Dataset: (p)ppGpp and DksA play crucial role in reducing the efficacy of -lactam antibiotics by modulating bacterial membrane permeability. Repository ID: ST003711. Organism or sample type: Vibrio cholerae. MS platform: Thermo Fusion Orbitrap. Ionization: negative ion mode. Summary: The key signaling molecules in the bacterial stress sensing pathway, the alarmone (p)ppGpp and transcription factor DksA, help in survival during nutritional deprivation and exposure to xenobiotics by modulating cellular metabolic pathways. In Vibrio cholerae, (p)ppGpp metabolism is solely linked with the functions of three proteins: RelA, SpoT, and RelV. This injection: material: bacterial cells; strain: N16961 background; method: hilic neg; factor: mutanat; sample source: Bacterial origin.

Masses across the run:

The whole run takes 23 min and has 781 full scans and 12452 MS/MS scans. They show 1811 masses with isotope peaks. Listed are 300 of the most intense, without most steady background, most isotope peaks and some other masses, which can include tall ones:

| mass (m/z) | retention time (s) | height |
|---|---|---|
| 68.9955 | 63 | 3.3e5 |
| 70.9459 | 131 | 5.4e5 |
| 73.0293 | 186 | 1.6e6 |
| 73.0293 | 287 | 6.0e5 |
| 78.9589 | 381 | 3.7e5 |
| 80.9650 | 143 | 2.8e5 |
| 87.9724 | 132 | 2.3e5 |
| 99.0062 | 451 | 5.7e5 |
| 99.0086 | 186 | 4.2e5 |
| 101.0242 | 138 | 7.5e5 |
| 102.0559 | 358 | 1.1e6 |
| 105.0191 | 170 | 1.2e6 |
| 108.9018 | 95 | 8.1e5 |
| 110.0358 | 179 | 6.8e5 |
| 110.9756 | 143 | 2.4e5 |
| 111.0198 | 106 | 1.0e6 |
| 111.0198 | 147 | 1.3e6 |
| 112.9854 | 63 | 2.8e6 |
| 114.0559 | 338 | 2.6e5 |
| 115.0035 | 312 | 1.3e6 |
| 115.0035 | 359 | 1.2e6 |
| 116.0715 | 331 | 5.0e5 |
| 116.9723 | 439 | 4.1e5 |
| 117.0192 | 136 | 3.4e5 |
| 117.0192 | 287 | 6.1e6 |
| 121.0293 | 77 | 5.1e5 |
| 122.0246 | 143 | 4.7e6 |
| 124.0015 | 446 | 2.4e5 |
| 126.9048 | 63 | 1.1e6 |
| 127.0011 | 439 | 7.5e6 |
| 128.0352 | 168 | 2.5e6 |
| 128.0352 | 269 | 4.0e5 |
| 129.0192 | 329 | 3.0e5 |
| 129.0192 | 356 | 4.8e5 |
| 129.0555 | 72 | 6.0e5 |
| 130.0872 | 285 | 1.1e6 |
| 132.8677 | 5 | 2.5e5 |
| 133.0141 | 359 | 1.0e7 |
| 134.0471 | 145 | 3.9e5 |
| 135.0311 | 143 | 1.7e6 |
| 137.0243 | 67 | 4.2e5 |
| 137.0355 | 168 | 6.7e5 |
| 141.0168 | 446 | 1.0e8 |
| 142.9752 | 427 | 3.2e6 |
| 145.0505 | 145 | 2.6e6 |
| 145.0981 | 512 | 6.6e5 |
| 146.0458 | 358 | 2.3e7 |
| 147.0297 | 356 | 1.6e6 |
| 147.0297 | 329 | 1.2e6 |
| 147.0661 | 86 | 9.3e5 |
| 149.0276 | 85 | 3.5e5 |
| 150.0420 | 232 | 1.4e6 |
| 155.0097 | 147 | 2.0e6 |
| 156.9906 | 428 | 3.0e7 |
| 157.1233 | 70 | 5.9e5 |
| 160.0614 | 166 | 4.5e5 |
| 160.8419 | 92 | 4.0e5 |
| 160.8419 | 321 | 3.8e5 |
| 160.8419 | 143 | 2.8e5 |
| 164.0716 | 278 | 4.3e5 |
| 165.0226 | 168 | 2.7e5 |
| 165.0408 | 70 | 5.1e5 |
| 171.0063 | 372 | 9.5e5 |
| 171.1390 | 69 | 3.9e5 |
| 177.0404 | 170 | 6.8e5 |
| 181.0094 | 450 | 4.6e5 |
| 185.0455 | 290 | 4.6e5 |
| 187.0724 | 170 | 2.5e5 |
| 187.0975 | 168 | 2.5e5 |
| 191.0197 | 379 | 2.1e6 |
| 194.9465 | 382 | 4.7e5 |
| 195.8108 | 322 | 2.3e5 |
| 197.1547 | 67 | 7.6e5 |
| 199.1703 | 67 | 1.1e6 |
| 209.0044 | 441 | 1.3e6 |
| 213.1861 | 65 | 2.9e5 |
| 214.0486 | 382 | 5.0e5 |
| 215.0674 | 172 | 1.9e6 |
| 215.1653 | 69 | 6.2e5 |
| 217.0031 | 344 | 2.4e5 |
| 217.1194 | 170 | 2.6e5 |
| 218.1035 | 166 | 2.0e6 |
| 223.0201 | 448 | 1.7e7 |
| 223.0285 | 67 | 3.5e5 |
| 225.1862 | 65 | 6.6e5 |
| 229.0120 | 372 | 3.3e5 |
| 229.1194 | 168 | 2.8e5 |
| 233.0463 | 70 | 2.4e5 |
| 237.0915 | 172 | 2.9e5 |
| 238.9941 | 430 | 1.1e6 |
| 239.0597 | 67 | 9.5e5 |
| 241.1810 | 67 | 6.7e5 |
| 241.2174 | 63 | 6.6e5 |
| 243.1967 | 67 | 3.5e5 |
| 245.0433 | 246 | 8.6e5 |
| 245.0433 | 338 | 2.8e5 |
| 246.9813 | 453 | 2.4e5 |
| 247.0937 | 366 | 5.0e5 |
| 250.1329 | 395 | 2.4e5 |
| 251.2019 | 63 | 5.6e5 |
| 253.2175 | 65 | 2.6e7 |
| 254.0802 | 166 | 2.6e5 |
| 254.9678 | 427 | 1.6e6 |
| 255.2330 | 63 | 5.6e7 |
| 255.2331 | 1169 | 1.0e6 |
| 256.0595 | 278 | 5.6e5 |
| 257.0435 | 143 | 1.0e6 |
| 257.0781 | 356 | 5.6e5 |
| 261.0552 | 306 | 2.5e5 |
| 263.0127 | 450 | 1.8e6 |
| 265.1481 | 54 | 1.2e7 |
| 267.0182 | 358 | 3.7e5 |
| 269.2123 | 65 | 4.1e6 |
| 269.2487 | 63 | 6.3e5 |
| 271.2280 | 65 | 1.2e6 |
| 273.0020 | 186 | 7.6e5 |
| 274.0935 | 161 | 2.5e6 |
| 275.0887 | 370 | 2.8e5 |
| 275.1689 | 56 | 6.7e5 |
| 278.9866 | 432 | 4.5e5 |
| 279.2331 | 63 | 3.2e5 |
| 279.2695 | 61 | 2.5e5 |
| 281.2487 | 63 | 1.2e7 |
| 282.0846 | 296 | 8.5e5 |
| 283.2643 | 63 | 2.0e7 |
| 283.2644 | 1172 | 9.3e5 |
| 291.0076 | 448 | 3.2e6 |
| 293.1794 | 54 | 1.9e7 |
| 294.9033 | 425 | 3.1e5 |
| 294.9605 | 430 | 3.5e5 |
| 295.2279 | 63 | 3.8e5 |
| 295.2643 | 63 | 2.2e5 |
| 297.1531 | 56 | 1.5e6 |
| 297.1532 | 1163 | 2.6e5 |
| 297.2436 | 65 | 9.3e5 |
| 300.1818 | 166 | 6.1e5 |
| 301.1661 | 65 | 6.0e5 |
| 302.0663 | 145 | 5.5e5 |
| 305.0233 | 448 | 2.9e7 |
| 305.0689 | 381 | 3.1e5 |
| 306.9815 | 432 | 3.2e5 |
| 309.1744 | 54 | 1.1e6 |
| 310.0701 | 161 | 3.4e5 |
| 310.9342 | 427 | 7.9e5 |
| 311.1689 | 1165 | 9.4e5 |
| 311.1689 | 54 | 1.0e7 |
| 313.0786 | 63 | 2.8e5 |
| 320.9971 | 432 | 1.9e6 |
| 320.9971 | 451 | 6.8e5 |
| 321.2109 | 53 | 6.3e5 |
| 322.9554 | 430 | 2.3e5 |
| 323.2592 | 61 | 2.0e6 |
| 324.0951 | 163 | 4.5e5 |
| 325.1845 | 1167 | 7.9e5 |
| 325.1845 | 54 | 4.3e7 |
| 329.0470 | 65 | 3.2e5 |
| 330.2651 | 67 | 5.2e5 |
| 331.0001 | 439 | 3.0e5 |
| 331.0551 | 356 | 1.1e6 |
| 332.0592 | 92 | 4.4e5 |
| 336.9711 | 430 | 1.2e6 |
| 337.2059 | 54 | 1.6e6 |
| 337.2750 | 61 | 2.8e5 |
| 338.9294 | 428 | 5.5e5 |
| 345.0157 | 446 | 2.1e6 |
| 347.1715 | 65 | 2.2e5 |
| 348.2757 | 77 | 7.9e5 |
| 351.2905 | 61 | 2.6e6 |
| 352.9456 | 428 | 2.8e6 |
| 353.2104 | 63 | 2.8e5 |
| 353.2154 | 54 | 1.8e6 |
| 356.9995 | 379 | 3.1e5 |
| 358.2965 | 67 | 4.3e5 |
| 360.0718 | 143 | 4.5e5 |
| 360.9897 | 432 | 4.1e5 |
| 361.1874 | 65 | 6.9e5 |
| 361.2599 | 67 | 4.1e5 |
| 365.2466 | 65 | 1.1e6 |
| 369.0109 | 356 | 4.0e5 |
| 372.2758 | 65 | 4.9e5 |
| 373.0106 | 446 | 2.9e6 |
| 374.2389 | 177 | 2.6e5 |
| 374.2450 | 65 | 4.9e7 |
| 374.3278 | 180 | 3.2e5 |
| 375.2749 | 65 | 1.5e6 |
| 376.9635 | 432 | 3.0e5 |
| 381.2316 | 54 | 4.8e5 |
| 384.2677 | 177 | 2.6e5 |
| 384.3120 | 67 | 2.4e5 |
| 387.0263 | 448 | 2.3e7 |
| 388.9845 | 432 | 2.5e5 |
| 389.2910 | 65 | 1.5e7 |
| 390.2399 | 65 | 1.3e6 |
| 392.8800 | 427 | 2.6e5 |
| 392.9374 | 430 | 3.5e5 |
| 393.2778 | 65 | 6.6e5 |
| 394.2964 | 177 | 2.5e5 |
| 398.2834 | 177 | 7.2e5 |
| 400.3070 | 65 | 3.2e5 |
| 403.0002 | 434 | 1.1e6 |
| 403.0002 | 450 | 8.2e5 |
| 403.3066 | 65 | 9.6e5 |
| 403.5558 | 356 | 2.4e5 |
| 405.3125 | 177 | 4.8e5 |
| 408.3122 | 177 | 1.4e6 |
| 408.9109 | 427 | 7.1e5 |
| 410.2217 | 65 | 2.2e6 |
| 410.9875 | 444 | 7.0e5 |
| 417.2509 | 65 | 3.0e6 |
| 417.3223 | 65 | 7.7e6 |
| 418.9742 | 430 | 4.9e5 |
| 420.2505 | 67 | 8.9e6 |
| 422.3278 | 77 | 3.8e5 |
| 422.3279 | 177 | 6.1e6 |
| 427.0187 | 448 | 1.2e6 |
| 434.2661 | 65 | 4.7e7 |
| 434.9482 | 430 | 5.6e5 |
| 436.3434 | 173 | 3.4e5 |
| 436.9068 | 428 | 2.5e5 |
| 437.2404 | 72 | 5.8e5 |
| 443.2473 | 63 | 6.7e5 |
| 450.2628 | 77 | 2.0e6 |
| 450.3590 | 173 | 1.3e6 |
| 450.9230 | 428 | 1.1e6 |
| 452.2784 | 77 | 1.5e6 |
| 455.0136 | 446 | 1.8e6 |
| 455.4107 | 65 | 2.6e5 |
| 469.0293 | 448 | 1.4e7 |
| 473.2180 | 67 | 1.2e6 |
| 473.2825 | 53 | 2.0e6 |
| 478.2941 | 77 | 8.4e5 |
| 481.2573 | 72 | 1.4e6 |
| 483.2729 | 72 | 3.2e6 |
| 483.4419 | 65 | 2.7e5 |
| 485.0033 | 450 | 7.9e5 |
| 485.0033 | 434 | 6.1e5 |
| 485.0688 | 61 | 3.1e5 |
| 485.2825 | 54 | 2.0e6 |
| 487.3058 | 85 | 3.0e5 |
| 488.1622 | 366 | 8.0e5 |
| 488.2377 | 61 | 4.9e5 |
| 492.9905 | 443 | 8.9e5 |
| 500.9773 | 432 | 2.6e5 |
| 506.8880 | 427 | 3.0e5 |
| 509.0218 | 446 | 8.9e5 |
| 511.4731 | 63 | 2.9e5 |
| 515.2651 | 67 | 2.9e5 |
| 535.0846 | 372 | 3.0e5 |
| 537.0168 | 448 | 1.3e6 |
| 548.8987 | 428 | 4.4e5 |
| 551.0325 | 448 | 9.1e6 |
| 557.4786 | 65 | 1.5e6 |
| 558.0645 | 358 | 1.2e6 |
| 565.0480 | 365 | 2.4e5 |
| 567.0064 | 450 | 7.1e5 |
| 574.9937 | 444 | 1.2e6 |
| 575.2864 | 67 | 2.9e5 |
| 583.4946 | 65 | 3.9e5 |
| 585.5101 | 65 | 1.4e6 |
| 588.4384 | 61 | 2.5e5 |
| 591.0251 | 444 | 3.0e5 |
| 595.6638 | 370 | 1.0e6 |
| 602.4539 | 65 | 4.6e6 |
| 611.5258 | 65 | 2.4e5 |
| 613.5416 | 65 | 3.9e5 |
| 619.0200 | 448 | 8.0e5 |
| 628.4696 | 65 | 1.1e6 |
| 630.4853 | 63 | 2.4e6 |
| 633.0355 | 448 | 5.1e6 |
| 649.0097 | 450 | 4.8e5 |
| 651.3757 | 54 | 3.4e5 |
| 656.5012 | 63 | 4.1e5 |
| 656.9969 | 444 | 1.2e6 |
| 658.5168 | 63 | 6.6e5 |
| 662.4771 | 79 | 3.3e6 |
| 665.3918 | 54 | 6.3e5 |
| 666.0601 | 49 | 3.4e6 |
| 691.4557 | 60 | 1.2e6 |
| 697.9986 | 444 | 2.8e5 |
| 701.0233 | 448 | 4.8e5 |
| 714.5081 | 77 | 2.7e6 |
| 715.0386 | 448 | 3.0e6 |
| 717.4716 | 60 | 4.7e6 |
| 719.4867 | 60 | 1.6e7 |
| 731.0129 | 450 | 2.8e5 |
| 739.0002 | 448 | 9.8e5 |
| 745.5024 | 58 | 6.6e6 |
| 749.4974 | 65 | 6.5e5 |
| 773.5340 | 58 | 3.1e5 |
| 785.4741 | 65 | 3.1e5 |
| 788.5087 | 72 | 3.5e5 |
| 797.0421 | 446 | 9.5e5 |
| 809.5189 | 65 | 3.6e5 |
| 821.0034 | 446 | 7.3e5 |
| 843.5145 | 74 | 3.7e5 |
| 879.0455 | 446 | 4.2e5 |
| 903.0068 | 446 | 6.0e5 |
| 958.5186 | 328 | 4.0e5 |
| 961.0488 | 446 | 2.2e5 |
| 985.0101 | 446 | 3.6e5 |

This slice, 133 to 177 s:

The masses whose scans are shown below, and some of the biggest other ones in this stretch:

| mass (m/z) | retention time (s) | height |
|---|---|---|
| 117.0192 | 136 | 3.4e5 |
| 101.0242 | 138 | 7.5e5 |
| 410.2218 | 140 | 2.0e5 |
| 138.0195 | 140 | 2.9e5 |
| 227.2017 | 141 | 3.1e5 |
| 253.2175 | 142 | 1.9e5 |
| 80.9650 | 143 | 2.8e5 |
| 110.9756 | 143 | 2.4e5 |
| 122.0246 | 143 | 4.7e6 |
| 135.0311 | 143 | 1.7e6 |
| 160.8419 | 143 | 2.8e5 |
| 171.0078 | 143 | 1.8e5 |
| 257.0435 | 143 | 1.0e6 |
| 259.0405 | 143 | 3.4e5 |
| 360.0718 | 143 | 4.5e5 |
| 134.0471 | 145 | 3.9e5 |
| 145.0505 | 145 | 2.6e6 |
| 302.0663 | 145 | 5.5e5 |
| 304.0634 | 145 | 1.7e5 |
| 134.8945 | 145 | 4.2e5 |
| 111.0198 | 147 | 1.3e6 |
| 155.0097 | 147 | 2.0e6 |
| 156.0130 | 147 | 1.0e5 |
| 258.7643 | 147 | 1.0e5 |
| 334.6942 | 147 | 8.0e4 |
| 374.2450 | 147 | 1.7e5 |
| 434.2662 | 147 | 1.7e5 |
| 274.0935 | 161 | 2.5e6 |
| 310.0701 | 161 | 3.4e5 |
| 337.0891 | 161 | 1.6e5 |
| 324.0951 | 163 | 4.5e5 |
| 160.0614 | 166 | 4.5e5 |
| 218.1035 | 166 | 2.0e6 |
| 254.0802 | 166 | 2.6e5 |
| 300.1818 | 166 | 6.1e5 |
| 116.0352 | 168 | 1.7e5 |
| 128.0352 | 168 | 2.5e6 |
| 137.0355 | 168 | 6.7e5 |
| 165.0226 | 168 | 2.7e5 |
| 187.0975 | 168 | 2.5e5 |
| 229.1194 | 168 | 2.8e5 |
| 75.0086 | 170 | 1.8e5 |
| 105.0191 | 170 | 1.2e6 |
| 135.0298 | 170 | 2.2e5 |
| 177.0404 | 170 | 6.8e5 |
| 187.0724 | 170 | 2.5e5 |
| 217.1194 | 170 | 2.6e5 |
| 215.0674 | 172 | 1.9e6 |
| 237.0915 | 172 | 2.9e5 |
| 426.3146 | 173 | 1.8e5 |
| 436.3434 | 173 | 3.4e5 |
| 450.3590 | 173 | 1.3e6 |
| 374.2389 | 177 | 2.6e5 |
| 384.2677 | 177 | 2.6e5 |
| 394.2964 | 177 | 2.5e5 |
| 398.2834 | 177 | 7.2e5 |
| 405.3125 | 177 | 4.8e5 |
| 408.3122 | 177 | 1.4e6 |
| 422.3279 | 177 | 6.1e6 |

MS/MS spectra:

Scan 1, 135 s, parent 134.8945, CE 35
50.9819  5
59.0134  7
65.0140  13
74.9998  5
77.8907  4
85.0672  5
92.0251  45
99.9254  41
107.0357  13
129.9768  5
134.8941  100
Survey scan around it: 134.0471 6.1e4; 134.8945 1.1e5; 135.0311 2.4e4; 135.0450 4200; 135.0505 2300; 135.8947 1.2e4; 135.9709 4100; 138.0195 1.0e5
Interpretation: No confident formula. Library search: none.

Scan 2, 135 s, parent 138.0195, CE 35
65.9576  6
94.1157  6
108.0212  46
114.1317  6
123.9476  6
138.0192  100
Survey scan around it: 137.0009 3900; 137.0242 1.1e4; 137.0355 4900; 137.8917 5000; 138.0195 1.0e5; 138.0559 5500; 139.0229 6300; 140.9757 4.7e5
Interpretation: C6H4NO3-; most likely C6H5NO3 as [M-H]-. No structure assigned.

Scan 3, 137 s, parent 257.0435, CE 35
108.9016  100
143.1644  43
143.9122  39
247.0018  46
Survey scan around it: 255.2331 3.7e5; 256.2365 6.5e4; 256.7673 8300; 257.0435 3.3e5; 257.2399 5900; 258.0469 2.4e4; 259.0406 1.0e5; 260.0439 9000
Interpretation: Likely inorganic or metal-containing ion. This scan alone may not settle the call. (p = 0.78)

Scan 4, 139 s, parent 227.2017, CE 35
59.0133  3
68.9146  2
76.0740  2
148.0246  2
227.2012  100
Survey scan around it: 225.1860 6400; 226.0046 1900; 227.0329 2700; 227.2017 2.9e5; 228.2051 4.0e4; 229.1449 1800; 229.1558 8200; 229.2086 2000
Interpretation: C14H27O2-; most likely C14H28O2 as [M-H]-. No structure assigned.

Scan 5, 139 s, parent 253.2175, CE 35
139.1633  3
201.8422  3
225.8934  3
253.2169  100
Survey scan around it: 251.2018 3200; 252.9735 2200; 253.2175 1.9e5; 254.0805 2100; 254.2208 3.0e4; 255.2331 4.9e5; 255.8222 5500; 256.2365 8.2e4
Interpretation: Best ion formula, uncertain: C16H29O2-. May be an in-source fragment.

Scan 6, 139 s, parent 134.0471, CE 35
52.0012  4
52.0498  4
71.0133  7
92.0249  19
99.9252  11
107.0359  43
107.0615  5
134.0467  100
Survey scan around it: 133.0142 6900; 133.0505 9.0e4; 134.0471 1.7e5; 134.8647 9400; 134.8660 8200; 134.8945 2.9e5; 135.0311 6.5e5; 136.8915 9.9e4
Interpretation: C5H4N5-; most likely C5H5N5 as [M-H]-. No structure assigned. This scan alone may not settle the call. (p = 0.91).
Structure candidates for C5H5N5 [M-H]-, most likely first: Adenine, Nc1nc[nH]c2ncnc1-2: 0.38 | 2-Aminopurine, Nc1ncc2[nH]cnc2n1: 0.05 | not listed: 0.57
Annotated peaks: 92.0249 = C4H2N3- loss of CH2N2 | 107.0359 = C4H3N4- loss of HCN | 134.0467 = C5H4N5- (precursor)

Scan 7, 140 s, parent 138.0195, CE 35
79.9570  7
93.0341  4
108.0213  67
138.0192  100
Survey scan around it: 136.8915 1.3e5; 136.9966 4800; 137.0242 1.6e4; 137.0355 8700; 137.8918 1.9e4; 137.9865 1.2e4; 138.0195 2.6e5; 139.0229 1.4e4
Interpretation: C6H4NO3-; most likely C6H5NO3 as [M-H]-. No structure assigned.

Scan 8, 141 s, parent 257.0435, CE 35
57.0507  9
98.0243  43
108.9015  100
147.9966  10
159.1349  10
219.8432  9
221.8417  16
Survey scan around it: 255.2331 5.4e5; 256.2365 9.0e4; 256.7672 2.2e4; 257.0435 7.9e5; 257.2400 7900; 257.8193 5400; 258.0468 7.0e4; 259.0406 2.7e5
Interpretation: Likely inorganic or metal-containing ion. (p = 0.80)

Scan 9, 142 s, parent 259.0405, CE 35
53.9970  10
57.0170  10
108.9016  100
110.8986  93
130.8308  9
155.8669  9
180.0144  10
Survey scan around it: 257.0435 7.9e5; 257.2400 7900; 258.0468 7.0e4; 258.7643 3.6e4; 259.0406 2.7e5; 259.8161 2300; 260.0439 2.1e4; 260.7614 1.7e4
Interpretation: Likely inorganic or metal-containing ion. (p = 0.65)

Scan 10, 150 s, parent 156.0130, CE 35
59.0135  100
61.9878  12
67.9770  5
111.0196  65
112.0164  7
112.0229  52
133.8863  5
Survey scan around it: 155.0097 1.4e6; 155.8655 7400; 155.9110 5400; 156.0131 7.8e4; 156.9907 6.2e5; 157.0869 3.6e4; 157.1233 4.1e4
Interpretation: The ion is C5H3N2O4-. What was isolated is the M+1 isotope of that ion. (p = 0.92)

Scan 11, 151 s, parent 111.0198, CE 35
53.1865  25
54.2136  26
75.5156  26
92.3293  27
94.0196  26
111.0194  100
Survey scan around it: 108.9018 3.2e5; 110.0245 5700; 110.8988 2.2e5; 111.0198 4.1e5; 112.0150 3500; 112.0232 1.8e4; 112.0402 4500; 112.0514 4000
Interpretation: The ion is C4H3N2O2-. May be an in-source fragment. Much of the strong signal is not assigned to this ion.

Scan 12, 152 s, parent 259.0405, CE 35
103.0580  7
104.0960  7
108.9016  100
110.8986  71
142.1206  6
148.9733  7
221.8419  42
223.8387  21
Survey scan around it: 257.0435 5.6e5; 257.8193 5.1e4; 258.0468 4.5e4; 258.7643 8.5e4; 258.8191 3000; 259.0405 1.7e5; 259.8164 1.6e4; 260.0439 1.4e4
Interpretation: Likely inorganic or metal-containing ion. (p = 0.80)

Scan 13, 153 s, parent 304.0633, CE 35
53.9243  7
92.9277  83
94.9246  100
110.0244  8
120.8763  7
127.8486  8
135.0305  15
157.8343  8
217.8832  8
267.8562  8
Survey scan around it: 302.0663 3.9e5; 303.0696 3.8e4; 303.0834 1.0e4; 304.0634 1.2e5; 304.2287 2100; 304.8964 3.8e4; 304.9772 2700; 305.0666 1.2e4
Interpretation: Likely inorganic or metal-containing ion. This scan alone may not settle the call. (p = 0.78)

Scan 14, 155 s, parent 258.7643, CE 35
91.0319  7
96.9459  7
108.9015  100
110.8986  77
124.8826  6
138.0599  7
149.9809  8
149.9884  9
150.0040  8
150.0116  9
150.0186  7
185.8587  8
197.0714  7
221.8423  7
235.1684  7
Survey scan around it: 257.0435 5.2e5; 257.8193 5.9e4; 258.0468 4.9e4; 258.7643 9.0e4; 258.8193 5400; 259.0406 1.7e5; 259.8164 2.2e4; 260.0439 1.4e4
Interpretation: Likely inorganic or metal-containing ion. (p = 0.80) The spectrum may be mixed.

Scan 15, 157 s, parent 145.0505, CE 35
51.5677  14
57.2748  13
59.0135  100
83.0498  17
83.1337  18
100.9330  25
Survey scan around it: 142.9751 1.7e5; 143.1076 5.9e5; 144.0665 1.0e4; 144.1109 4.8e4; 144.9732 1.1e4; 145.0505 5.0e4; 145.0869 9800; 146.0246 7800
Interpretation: The ion is C6H9O4-. (p = 0.91).
Annotated peaks: 59.0135 = C2H3O2- loss of C4H6O2 | 83.0498 = C5H7O- loss of CH2O3

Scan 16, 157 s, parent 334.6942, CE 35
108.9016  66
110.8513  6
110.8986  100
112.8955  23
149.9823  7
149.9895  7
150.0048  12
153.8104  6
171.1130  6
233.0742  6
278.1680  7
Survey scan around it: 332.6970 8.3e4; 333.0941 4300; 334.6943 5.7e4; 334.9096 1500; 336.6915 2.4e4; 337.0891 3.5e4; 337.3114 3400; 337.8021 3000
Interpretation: Likely inorganic or metal-containing ion. (p = 0.80)

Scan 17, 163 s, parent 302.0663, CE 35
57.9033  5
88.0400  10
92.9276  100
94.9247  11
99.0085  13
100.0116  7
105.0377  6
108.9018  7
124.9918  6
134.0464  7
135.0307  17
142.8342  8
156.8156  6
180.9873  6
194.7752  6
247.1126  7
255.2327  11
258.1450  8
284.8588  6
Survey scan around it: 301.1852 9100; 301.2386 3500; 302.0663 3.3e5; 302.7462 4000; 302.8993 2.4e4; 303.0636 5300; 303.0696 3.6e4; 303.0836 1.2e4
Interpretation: Likely inorganic or metal-containing ion. (p = 0.80)

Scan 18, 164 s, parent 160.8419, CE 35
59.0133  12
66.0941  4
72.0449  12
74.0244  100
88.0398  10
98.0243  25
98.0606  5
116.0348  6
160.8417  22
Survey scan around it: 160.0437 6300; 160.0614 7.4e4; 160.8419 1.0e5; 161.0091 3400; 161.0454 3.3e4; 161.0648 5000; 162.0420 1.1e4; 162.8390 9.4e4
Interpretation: No confident formula. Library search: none.

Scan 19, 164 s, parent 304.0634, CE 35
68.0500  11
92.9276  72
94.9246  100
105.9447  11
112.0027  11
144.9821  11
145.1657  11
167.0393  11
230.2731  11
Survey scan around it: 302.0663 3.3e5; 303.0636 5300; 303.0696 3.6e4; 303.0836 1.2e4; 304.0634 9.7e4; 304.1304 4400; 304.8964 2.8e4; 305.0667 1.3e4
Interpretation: Likely inorganic or metal-containing ion. (p = 0.65)

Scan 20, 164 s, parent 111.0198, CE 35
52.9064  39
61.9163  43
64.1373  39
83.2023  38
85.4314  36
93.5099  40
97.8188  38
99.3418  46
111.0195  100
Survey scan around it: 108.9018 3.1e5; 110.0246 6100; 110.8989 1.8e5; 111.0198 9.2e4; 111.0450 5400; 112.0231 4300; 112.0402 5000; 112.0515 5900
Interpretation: The ion is C4H3N2O2-. This scan alone may not settle the call. Much of the strong signal is not assigned to this ion. The spectrum may be mixed.

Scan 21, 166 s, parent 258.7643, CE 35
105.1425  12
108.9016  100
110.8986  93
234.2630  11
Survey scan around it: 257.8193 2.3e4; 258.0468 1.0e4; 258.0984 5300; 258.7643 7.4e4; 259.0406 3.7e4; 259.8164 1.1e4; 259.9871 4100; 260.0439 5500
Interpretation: Likely inorganic or metal-containing ion. (p = 0.65)

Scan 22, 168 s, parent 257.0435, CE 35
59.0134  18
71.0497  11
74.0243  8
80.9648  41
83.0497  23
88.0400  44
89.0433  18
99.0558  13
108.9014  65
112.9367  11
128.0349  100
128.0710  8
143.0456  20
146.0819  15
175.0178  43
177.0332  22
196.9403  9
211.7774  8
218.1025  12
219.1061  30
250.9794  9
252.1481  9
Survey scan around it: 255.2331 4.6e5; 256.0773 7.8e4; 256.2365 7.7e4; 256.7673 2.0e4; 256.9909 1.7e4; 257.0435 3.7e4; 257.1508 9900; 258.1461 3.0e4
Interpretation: Likely inorganic or metal-containing ion. This scan alone may not settle the call. (p = 0.78) The spectrum may be mixed.

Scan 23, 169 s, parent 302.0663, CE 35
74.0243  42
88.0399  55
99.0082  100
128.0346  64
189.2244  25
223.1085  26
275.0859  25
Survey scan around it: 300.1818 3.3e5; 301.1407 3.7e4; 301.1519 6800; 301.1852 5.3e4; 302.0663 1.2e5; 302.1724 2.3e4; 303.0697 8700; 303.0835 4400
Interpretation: Best ion formula, uncertain: C10H13ClN5O4-. This scan alone may not settle the call. (p = 0.70).
Annotated peaks: 74.0243 = C2H4NO2- | 88.0399 = C3H6NO2- | 99.0082 = C4H3O3- | 128.0346 = C5H6NO3-

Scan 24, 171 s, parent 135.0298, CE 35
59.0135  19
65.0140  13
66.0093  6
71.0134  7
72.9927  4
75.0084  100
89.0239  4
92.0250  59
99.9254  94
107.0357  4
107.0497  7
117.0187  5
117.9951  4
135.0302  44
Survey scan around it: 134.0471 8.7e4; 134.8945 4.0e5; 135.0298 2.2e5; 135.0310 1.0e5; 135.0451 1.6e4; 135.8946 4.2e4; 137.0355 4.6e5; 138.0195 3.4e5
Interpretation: Best ion formula, uncertain: C4H7O5-. This scan alone may not settle the call. The spectrum may be mixed.

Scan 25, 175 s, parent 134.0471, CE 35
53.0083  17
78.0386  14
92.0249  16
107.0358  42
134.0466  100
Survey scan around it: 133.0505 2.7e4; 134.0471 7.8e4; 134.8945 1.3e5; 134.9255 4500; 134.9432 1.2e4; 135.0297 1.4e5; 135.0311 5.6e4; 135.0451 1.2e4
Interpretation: [M-H]- of C5H5N5; a weak lead is Adenine, Nc1nc[nH]c2ncnc1-2 or something close to it. (p = 0.52).
Structure candidates for C5H5N5 [M-H]-, most likely first: Adenine, Nc1nc[nH]c2ncnc1-2: 0.49 | not listed: 0.51
Annotated peaks: 92.0249 = C4H2N3- loss of CH2N2 | 107.0358 = C4H3N4- loss of HCN | 134.0466 = C5H4N5- (precursor)

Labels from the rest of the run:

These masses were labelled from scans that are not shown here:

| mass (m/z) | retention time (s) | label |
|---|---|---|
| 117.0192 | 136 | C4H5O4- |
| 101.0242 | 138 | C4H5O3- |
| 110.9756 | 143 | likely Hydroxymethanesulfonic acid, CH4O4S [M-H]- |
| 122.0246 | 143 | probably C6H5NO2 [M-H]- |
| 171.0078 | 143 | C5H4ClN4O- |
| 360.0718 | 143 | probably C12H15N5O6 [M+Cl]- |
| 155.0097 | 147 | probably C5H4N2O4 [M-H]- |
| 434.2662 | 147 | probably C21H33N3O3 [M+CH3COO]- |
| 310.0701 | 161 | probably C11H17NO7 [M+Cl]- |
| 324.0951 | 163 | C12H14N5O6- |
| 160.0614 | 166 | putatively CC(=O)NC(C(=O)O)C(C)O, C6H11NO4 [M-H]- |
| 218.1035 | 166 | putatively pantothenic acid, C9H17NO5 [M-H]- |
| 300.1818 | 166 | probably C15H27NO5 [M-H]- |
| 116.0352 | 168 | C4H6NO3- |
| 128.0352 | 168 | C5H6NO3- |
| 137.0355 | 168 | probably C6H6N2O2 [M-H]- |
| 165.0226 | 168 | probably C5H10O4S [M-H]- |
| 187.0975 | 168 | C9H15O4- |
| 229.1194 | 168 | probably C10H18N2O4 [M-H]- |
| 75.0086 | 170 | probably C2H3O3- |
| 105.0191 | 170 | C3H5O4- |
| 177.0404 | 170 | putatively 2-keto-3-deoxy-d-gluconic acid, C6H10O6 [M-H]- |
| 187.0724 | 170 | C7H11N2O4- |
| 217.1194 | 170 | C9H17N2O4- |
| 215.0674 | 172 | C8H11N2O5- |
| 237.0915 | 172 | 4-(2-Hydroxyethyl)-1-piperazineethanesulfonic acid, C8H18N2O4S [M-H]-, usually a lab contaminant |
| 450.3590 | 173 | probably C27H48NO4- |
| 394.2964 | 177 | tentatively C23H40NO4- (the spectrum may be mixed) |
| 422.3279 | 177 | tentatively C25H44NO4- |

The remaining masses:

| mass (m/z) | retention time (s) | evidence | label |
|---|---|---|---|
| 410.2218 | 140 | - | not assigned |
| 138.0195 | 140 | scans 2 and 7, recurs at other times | probably C6H5NO3 [M-H]- (perhaps background, or a peak's tail) |
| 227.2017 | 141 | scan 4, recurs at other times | probably C14H28O2 [M-H]- (perhaps background, or a peak's tail) |
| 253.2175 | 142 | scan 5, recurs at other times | tentatively C16H29O2- (perhaps background, or a peak's tail) |
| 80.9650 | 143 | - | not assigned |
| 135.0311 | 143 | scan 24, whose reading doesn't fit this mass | not assigned |
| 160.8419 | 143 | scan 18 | not assigned |
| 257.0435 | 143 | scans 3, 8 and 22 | probably an inorganic or metal-containing ion |
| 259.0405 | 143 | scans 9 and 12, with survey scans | probably an isotope peak of 257.0435 |
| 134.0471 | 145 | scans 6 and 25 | tentatively Adenine or an isomer, C5H5N5 [M-H]- |
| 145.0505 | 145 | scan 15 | C6H9O4- |
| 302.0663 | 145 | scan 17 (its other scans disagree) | probably an inorganic or metal-containing ion |
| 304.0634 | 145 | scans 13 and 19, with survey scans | probably an isotope peak of 302.0663 |
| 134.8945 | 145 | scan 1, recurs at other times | not assigned (perhaps background, or a peak's tail) |
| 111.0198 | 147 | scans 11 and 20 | probably C4H3N2O2- (the spectrum may be mixed) |
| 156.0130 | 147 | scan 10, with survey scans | probably an isotope peak of 155.0097 |
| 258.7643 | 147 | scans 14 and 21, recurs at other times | probably an inorganic or metal-containing ion (perhaps background, or a peak's tail) |
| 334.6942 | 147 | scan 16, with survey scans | probably an isotope peak of 332.6970 |
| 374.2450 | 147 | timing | probably [M-H]- of the molecule that gives 434.2662 (C21H33N3O3) |
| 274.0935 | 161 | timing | probably [M-H]- of the molecule that gives 310.0701 (C11H17NO7) |
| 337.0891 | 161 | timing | probably [M+NO3]- of the molecule that gives 310.0701 (C11H17NO7) |
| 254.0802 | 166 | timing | probably [M+Cl]- of the molecule that gives 218.1035 (putatively pantothenic acid) |
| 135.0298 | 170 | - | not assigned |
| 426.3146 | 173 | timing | probably [M+Cl]- of the molecule that gives 450.3590 (C25H45NO2) |
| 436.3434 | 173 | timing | probably [M+HCOO]- of the molecule that gives 450.3590 (C25H45NO2) |
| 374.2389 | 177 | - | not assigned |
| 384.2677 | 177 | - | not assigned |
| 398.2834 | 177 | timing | probably [M+Cl]- of the molecule that gives 422.3279 (tentatively C23H41NO2) |
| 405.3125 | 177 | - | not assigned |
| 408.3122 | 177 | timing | probably [M+HCOO]- of the molecule that gives 422.3279 (tentatively C23H41NO2) |

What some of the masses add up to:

- At 147 s, 2 masses probably come from one molecule, C21H33N3O3: 434.2662 [M+CH3COO]- and 374.2450 [M-H]-.
- At 161 s, 3 masses probably come from one molecule, C11H17NO7: 310.0701 [M+Cl]-, 274.0935 [M-H]- and 337.0891 [M+NO3]-.
- At 166 s, 2 masses probably come from one molecule, putatively pantothenic acid (C9H17NO5): 218.1035 [M-H]- and 254.0802 [M+Cl]-.
- At 173 s, 3 masses probably come from one molecule, C25H45NO2: 450.3590 [M+CH3COO]-, 436.3434 [M+HCOO]- and 426.3146 [M+Cl]-.
- At 177 s, 3 masses probably come from one molecule, C23H41NO2: 422.3279 [M+CH3COO]-, 408.3122 [M+HCOO]- and 398.2834 [M+Cl]-.